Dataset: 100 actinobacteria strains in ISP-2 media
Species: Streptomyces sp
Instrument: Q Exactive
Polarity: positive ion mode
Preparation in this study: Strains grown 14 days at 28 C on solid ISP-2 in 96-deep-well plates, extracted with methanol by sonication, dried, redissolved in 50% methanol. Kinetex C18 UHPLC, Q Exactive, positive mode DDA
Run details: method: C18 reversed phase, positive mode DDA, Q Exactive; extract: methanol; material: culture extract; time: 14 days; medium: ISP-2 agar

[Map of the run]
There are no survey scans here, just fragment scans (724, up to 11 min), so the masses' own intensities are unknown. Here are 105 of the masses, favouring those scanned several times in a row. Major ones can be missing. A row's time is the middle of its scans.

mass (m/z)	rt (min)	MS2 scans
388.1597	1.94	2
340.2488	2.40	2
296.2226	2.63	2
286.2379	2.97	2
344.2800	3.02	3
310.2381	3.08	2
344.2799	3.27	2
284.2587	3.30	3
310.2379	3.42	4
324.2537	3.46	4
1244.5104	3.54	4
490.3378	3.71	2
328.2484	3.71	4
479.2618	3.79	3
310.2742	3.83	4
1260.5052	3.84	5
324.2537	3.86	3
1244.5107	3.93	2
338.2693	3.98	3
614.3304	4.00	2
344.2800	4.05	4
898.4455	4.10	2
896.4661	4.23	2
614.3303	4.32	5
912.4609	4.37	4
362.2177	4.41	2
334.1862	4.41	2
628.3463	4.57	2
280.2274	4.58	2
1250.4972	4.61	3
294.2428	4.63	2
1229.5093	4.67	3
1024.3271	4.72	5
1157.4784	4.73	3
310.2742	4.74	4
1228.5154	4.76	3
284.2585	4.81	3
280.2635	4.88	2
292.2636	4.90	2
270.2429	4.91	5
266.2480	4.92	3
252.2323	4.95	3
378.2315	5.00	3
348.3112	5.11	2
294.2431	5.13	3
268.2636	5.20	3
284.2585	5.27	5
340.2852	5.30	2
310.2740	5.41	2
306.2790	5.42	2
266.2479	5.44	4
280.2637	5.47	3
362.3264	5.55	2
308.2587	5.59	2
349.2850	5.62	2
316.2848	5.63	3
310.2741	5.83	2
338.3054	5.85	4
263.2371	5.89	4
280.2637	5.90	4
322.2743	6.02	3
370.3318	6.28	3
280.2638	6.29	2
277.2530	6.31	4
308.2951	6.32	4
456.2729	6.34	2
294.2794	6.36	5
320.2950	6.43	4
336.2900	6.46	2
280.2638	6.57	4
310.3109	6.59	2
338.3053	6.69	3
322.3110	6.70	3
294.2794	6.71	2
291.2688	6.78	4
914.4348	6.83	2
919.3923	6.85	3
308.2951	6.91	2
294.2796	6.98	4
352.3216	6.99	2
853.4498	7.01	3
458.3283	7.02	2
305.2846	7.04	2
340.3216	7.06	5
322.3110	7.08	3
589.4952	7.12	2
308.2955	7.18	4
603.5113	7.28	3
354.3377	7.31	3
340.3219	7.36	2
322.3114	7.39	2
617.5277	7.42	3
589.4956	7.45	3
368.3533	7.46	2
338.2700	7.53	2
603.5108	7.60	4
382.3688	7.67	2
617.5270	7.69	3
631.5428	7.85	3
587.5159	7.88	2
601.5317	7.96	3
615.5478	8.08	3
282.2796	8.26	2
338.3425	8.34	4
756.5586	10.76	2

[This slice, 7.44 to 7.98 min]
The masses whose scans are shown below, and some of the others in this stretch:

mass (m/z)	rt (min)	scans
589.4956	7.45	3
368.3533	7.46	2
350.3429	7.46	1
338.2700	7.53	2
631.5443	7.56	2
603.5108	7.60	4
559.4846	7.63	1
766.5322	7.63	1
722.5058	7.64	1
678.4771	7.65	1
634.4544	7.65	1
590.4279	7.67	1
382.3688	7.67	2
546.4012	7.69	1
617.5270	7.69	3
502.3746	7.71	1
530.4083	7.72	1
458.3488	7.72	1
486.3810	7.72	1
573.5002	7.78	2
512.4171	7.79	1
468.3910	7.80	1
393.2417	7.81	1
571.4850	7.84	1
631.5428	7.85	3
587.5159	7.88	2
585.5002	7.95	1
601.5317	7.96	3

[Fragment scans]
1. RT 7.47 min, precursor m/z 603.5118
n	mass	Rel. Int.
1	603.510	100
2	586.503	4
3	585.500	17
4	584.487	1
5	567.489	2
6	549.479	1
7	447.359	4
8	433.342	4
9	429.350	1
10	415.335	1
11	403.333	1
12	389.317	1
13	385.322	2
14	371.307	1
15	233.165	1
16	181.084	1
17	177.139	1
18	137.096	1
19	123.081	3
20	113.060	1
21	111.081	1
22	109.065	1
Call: Precursor loses H2O to 585.500, 2 H2O to 567.489. By mass alone: 137.096 C9H13O+, 123.081 C8H11O+, 113.060 C6H9O2+, 111.081 C7H11O+, 109.065 C7H9O+. Tentative formulas, best first: C37H67N2O4+ 0.38. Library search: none.

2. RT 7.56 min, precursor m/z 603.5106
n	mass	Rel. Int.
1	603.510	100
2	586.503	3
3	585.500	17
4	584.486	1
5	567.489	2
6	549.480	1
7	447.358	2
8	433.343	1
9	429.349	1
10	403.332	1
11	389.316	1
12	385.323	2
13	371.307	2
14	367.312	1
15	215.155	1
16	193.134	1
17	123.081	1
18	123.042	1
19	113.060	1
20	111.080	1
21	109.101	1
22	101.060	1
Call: Precursor loses H2O to 585.500, 2 H2O to 567.489. Tentative formulas, best first: C37H67N2O4+ 0.67. Top candidate: [M+H]+ of C37H66N2O4. Assuming C37H67N2O4+: assigned product ions: 585.500 C37H65N2O3+, 567.489 C37H63N2O2+, 549.480 C37H61N2O+, 447.358 C27H47N2O3+, 433.343 C26H45N2O3+, 429.349 C27H45N2O2+, 403.332 C25H43N2O2+, 389.316 C24H41N2O2+, 385.323 C25H41N2O+, 371.307 C24H39N2O+, 193.134 C11H17N2O+, 123.081 C8H11O+, 113.060 C6H9O2+, 101.060 C5H9O2+. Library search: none.

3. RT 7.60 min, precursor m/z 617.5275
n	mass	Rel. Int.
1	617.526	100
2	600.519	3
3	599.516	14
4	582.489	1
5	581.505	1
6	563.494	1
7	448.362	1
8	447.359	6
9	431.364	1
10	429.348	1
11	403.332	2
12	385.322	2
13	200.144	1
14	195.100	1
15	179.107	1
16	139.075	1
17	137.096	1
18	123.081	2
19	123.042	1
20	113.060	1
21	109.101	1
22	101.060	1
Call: Precursor loses H2O to 599.516. Tentative formulas, best first: C38H69N2O4+ 0.84. Top candidate: [M+H]+ of C38H68N2O4. Assuming C38H69N2O4+: assigned product ions: 599.516 C38H67N2O3+, 582.489 C38H64NO3+, 581.505 C38H65N2O2+, 563.494 C38H63N2O+, 447.359 C27H47N2O3+, 431.364 C27H47N2O2+, 429.348 C27H45N2O2+, 403.332 C25H43N2O2+, 385.322 C25H41N2O+, 200.144 C14H18N+, 179.107 C11H15O2+, 139.075 C8H11O2+, 137.096 C9H13O+, 123.081 C8H11O+, 113.060 C6H9O2+, 109.101 C8H13+, 101.060 C5H9O2+. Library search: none.

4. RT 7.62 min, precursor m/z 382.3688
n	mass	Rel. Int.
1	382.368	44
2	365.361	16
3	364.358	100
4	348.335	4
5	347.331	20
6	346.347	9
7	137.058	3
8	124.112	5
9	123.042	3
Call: Ion C24H48NO2+, likely [M+H]+ of C24H47NO2; structure open. Confidence 0.77.
Fragment ions: 382.368 = precursor; 364.358 = C24H46NO+ (loss of H2O); 347.331 = C24H43O+ (loss of H2O + NH3); 346.347 = C24H44N+ (loss of 2 H2O); 124.112 = C8H14N+

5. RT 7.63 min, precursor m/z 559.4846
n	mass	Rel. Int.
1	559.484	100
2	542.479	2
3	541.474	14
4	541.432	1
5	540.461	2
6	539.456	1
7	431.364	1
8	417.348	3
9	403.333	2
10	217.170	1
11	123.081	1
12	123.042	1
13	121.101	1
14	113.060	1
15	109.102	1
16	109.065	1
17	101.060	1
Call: Formula only (level 4): C35H62N2O3, [M+H]+.
Fragment ions: 559.484 = precursor; 541.474 = C35H61N2O2+ (loss of H2O); 431.364 = C27H47N2O2+ (loss of C8H16O); 417.348 = C26H45N2O2+ (loss of C9H18O); 403.333 = C25H43N2O2+ (loss of C10H20O); 217.170 = C14H21N2+; 123.081 = C8H11O+; 121.101 = C9H13+; 113.060 = C6H9O2+; 109.102 = C8H13+; 109.065 = C7H9O+; 101.060 = C5H9O2+

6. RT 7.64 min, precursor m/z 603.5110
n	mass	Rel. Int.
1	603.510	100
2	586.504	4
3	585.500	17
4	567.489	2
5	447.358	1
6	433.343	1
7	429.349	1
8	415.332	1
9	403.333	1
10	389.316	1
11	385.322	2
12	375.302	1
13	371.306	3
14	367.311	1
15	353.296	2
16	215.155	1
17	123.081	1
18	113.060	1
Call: Precursor loses H2O to 585.500, 2 H2O to 567.489. Tentative formulas, best first: C37H67N2O4+ 0.59; C35H72O5P+ 0.40. Top candidate: [M+H]+ of C37H66N2O4. Assuming C37H67N2O4+: assigned product ions: 585.500 C37H65N2O3+, 567.489 C37H63N2O2+, 447.358 C27H47N2O3+, 433.343 C26H45N2O3+, 429.349 C27H45N2O2+, 415.332 C26H43N2O2+, 389.316 C24H41N2O2+, 385.322 C25H41N2O+, 375.302 C23H39N2O2+, 371.306 C24H39N2O+, 215.155 C14H19N2+, 123.081 C8H11O+, 113.060 C6H9O2+. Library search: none.

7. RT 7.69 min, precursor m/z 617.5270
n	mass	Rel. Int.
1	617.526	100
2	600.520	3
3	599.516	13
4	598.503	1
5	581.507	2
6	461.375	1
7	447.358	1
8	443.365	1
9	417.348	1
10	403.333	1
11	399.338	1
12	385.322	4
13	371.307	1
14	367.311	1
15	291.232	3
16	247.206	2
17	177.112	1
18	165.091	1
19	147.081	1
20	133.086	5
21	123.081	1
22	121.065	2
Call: Precursor loses H2O to 599.516, 2 H2O to 581.507. By mass alone: 133.086 C6H13O3+, 123.081 C8H11O+, 121.065 C8H9O+. Often a marker: 133.086 (polyethylene glycol unit); isomers are possible. Tentative formulas, best first: C38H69N2O4+ 0.45; C36H74O5P+ 0.40. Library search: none.

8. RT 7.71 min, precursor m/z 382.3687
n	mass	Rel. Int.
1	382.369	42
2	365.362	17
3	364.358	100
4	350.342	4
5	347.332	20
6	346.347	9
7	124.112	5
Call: Ion C24H48NO2+, likely [M+H]+ of C24H47NO2; structure open. Confidence 0.77.
Fragment ions: 382.369 = precursor; 364.358 = C24H46NO+ (loss of H2O); 350.342 = C23H44NO+ (loss of CH4O); 347.332 = C24H43O+ (loss of H2O + NH3); 346.347 = C24H44N+ (loss of 2 H2O); 124.112 = C8H14N+

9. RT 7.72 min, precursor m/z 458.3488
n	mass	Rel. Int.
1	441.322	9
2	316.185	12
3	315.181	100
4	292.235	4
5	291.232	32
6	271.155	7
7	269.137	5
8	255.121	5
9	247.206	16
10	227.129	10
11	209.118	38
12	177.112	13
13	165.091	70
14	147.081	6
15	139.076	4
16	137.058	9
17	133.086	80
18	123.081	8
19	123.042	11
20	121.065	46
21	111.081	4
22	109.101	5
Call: Ion C25H48NO6+, likely [M+NH4]+ of C25H44O6; structure open. Confidence 0.97.
Structure candidates for C25H44O6 [M+NH4]+, most likely first: 0.43 CCCCCCC(C)(C)c1ccc(OCCOCCOCCOCCOCCO)cc1; 0.11 CCCCCCCCCc1ccc(OCCOCCOCCOCCOCCO)cc1; 0.04 CCCCCC(C)(CC)c1ccc(OCCOCCOCCOCCOCCO)cc1; 0.04 CCC(C)CCC(CC)c1ccc(OCCOCCOCCOCCOCCO)cc1; 0.38 not listed
Fragment ions: 441.322 = C25H45O6+ (loss of NH3); 315.181 = C16H27O6+ (loss of C9H21N); 271.155 = C14H23O5+ (loss of C11H25NO); 247.206 = C17H27O+; 227.129 = C12H19O4+; 209.118 = C12H17O3+; 165.091 = C10H13O2+; 147.081 = C10H11O+; 123.081 = C8H11O+; 121.065 = C8H9O+; 111.081 = C7H11O+; 109.101 = C8H13+

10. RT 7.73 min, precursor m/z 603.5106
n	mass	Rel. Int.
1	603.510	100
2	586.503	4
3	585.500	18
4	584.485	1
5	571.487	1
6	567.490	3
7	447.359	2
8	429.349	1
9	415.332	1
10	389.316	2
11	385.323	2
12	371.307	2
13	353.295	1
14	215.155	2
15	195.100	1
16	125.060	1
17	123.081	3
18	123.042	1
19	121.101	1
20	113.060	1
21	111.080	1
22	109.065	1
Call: Precursor loses H2O to 585.500, 2 H2O to 567.490. Tentative formulas, best first: C37H67N2O4+ 0.65. Top candidate: [M+H]+ of C37H66N2O4. Assuming C37H67N2O4+: fragments: 585.500 C37H65N2O3+, 567.490 C37H63N2O2+, 447.359 C27H47N2O3+, 429.349 C27H45N2O2+, 415.332 C26H43N2O2+, 389.316 C24H41N2O2+, 385.323 C25H41N2O+, 371.307 C24H39N2O+, 215.155 C14H19N2+, 125.060 C7H9O2+, 123.081 C8H11O+, 121.101 C9H13+, 113.060 C6H9O2+, 111.080 C7H11O+, 109.065 C7H9O+. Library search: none.

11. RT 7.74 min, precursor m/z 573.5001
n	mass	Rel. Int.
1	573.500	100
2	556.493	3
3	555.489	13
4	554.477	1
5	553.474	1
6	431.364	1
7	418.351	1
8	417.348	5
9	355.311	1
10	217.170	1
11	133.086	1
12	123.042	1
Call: Precursor loses H2O to 555.489. Tentative formulas, best first: C36H65N2O3+ 0.62; C34H70O4P+ 0.37. Top candidate: [M+H]+ of C36H64N2O3. Assuming C36H65N2O3+: fragment formulas: 555.489 C36H63N2O2+, 431.364 C27H47N2O2+, 417.348 C26H45N2O2+, 355.311 C24H39N2+, 217.170 C14H21N2+. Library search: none.

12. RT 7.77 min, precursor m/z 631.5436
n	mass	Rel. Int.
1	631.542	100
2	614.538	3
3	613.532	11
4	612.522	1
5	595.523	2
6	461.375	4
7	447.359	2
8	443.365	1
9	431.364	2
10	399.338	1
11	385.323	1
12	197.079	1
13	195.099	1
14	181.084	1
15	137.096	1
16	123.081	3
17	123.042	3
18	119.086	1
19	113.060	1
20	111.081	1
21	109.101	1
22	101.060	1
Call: Precursor loses H2O to 613.532, 2 H2O to 595.523. By mass alone: 137.096 C9H13O+, 123.081 C8H11O+, 119.086 C9H11+, 113.060 C6H9O2+, 111.081 C7H11O+, 109.101 C8H13+, 101.060 C5H9O2+. Tentative formulas, best first: C39H71N2O4+ 0.26. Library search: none.

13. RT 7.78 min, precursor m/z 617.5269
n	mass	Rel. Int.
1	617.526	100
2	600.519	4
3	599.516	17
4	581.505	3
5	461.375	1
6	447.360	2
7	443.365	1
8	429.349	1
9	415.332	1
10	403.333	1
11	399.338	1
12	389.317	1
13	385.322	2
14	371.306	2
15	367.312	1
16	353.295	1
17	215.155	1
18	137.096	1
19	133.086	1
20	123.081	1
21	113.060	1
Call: Precursor loses H2O to 599.516, 2 H2O to 581.505. By mass alone: 123.081 C8H11O+. Tentative formulas, best first: C38H69N2O4+ 0.50. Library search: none.

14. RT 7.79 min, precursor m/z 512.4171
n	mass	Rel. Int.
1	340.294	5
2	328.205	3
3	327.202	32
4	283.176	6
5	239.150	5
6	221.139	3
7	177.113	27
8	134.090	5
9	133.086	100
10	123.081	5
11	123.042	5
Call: Ion C26H58NO8+, likely [M+NH4]+ of C26H54O8; structure open. Confidence 0.95.
Structure candidates for C26H54O8 [M+NH4]+, most likely first: 0.38 Dodecylheptaglycol, CCCCCCCCCCCCOCCOCCOCCOCCOCCOCCOCCO; 0.04 CCCCCCCCCCC(C)OCCOCCOCCOCCOCCOCCOCCO (in silico); 0.04 CCCCCCCC(CCCC)OCCOCCOCCOCCOCCOCCOCCO; 0.54 not listed
Fragment ions: 327.202 = C14H31O8+ (loss of C12H27N); 283.176 = C12H27O7+; 239.150 = C10H23O6+; 177.113 = C8H17O4+; 133.086 = C6H13O3+; 123.081 = C8H11O+

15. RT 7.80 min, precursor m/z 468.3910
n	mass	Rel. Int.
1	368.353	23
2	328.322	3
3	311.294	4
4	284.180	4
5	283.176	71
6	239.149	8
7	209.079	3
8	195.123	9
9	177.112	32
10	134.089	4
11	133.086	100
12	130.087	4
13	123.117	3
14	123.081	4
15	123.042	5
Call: Composition C24H54NO7+; not identified further. Confidence 0.96. Likely class: Organooxygen compounds.
Fragment ions: 368.353 = C23H46NO2+; 283.176 = C12H27O7+ (loss of C12H27N); 239.149 = C10H23O6+; 195.123 = C8H19O5+

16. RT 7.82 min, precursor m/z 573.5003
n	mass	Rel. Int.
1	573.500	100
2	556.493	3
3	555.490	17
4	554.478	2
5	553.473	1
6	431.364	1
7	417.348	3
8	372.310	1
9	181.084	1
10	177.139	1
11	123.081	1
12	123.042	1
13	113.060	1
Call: Precursor loses H2O to 555.490. Tentative formulas, best first: C36H65N2O3+ 0.64. Top candidate: [M+H]+ of C36H64N2O3. Assuming C36H65N2O3+: fragment formulas: 555.490 C36H63N2O2+, 431.364 C27H47N2O2+, 417.348 C26H45N2O2+, 123.081 C8H11O+, 113.060 C6H9O2+. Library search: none.

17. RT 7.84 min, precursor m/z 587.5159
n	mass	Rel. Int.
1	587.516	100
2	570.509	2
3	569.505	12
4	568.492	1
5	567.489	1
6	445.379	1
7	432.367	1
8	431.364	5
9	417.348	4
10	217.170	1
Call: Precursor loses H2O to 569.505. Tentative formulas, best first: C37H67N2O3+ 0.63; C35H72O4P+ 0.35. Top candidate: [M+H]+ of C37H66N2O3. Assuming C37H67N2O3+: assigned ions: 569.505 C37H65N2O2+, 445.379 C28H49N2O2+, 431.364 C27H47N2O2+, 417.348 C26H45N2O2+, 217.170 C14H21N2+. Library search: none.

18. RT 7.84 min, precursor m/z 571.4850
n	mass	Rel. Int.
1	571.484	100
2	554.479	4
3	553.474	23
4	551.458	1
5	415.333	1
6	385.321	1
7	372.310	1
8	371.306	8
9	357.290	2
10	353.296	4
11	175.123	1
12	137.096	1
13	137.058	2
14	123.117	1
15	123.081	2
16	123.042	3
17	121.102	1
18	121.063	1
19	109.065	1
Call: Tentative composition C36H63N2O3+. Confidence 0.56.
Fragment ions: 571.484 = precursor; 553.474 = C36H61N2O2+ (loss of H2O); 415.333 = C26H43N2O2+ (loss of C10H20O); 371.306 = C24H39N2O+; 357.290 = C23H37N2O+; 353.296 = C24H37N2+; 175.123 = C11H15N2+; 137.096 = C9H13O+; 123.081 = C8H11O+

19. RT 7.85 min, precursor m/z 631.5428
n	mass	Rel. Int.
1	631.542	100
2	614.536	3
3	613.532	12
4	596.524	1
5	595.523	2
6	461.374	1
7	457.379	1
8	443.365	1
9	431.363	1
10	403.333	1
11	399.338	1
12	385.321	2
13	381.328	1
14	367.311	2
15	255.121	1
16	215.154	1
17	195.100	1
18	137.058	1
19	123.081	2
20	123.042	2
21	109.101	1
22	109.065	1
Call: Precursor loses H2O to 613.532, 2 H2O to 595.523. By mass alone: 123.081 C8H11O+, 109.101 C8H13+. Tentative formulas, best first: C39H71N2O4+ 0.45. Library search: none.

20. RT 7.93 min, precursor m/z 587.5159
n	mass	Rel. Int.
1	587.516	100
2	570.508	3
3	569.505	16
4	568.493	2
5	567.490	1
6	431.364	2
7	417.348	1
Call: Precursor loses H2O to 569.505. Tentative formulas, best first: C37H67N2O3+ 0.51; C35H72O4P+ 0.27. Top candidate: [M+H]+ of C37H66N2O3. Assuming C37H67N2O3+: peaks explained: 569.505 C37H65N2O2+, 431.364 C27H47N2O2+, 417.348 C26H45N2O2+. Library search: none.

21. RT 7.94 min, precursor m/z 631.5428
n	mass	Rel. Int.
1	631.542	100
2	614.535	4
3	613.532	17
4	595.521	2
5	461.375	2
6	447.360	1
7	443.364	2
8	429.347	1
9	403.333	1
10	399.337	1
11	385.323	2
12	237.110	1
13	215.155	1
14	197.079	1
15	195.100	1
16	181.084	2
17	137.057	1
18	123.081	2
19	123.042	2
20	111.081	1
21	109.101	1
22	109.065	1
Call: Precursor loses H2O to 613.532, 2 H2O to 595.521. By mass alone: 123.081 C8H11O+, 111.081 C7H11O+, 109.101 C8H13+. No formula scored well. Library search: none.

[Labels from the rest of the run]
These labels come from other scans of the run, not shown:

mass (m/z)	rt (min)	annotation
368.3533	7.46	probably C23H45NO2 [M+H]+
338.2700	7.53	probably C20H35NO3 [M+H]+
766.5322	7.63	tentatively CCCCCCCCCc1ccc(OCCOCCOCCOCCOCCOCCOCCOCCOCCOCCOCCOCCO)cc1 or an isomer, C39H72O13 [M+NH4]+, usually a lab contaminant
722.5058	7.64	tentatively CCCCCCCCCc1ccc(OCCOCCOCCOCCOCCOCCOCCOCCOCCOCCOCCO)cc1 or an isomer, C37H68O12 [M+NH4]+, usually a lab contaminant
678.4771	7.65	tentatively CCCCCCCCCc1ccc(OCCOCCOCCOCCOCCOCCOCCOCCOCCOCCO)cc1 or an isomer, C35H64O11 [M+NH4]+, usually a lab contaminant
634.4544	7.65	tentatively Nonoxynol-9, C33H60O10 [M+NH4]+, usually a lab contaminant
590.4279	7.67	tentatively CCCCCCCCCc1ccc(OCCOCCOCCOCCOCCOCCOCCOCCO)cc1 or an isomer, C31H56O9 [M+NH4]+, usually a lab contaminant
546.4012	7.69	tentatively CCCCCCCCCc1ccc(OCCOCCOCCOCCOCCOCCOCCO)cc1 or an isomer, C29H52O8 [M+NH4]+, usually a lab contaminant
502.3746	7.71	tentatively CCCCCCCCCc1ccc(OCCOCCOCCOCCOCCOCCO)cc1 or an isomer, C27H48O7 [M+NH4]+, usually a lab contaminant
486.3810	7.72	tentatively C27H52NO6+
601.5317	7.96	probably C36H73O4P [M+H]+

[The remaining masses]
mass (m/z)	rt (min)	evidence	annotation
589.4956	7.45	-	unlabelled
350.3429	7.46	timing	probably [M+H-H2O]+ of the molecule that gives 368.3533 (C23H45NO2)
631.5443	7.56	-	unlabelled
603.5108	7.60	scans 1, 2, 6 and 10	unlabelled
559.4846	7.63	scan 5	probably C35H62N2O3 [M+H]+
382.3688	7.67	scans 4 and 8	probably C24H47NO2 [M+H]+
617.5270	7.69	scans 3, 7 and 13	unlabelled
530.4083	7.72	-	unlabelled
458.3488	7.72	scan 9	probably C25H44O6 [M+NH4]+, in a PEG-type series, so probably a contaminant
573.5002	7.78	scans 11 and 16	unlabelled
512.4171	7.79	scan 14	probably C26H54O8 [M+NH4]+
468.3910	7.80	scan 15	C24H54NO7+
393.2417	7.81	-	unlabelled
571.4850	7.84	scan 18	tentatively C36H63N2O3+
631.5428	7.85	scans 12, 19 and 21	unlabelled
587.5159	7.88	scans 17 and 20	unlabelled
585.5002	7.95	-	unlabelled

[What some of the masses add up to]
- At 7.46 min, 2 masses probably come from one molecule, C23H45NO2: 368.3533 [M+H]+ and 350.3429 [M+H-H2O]+.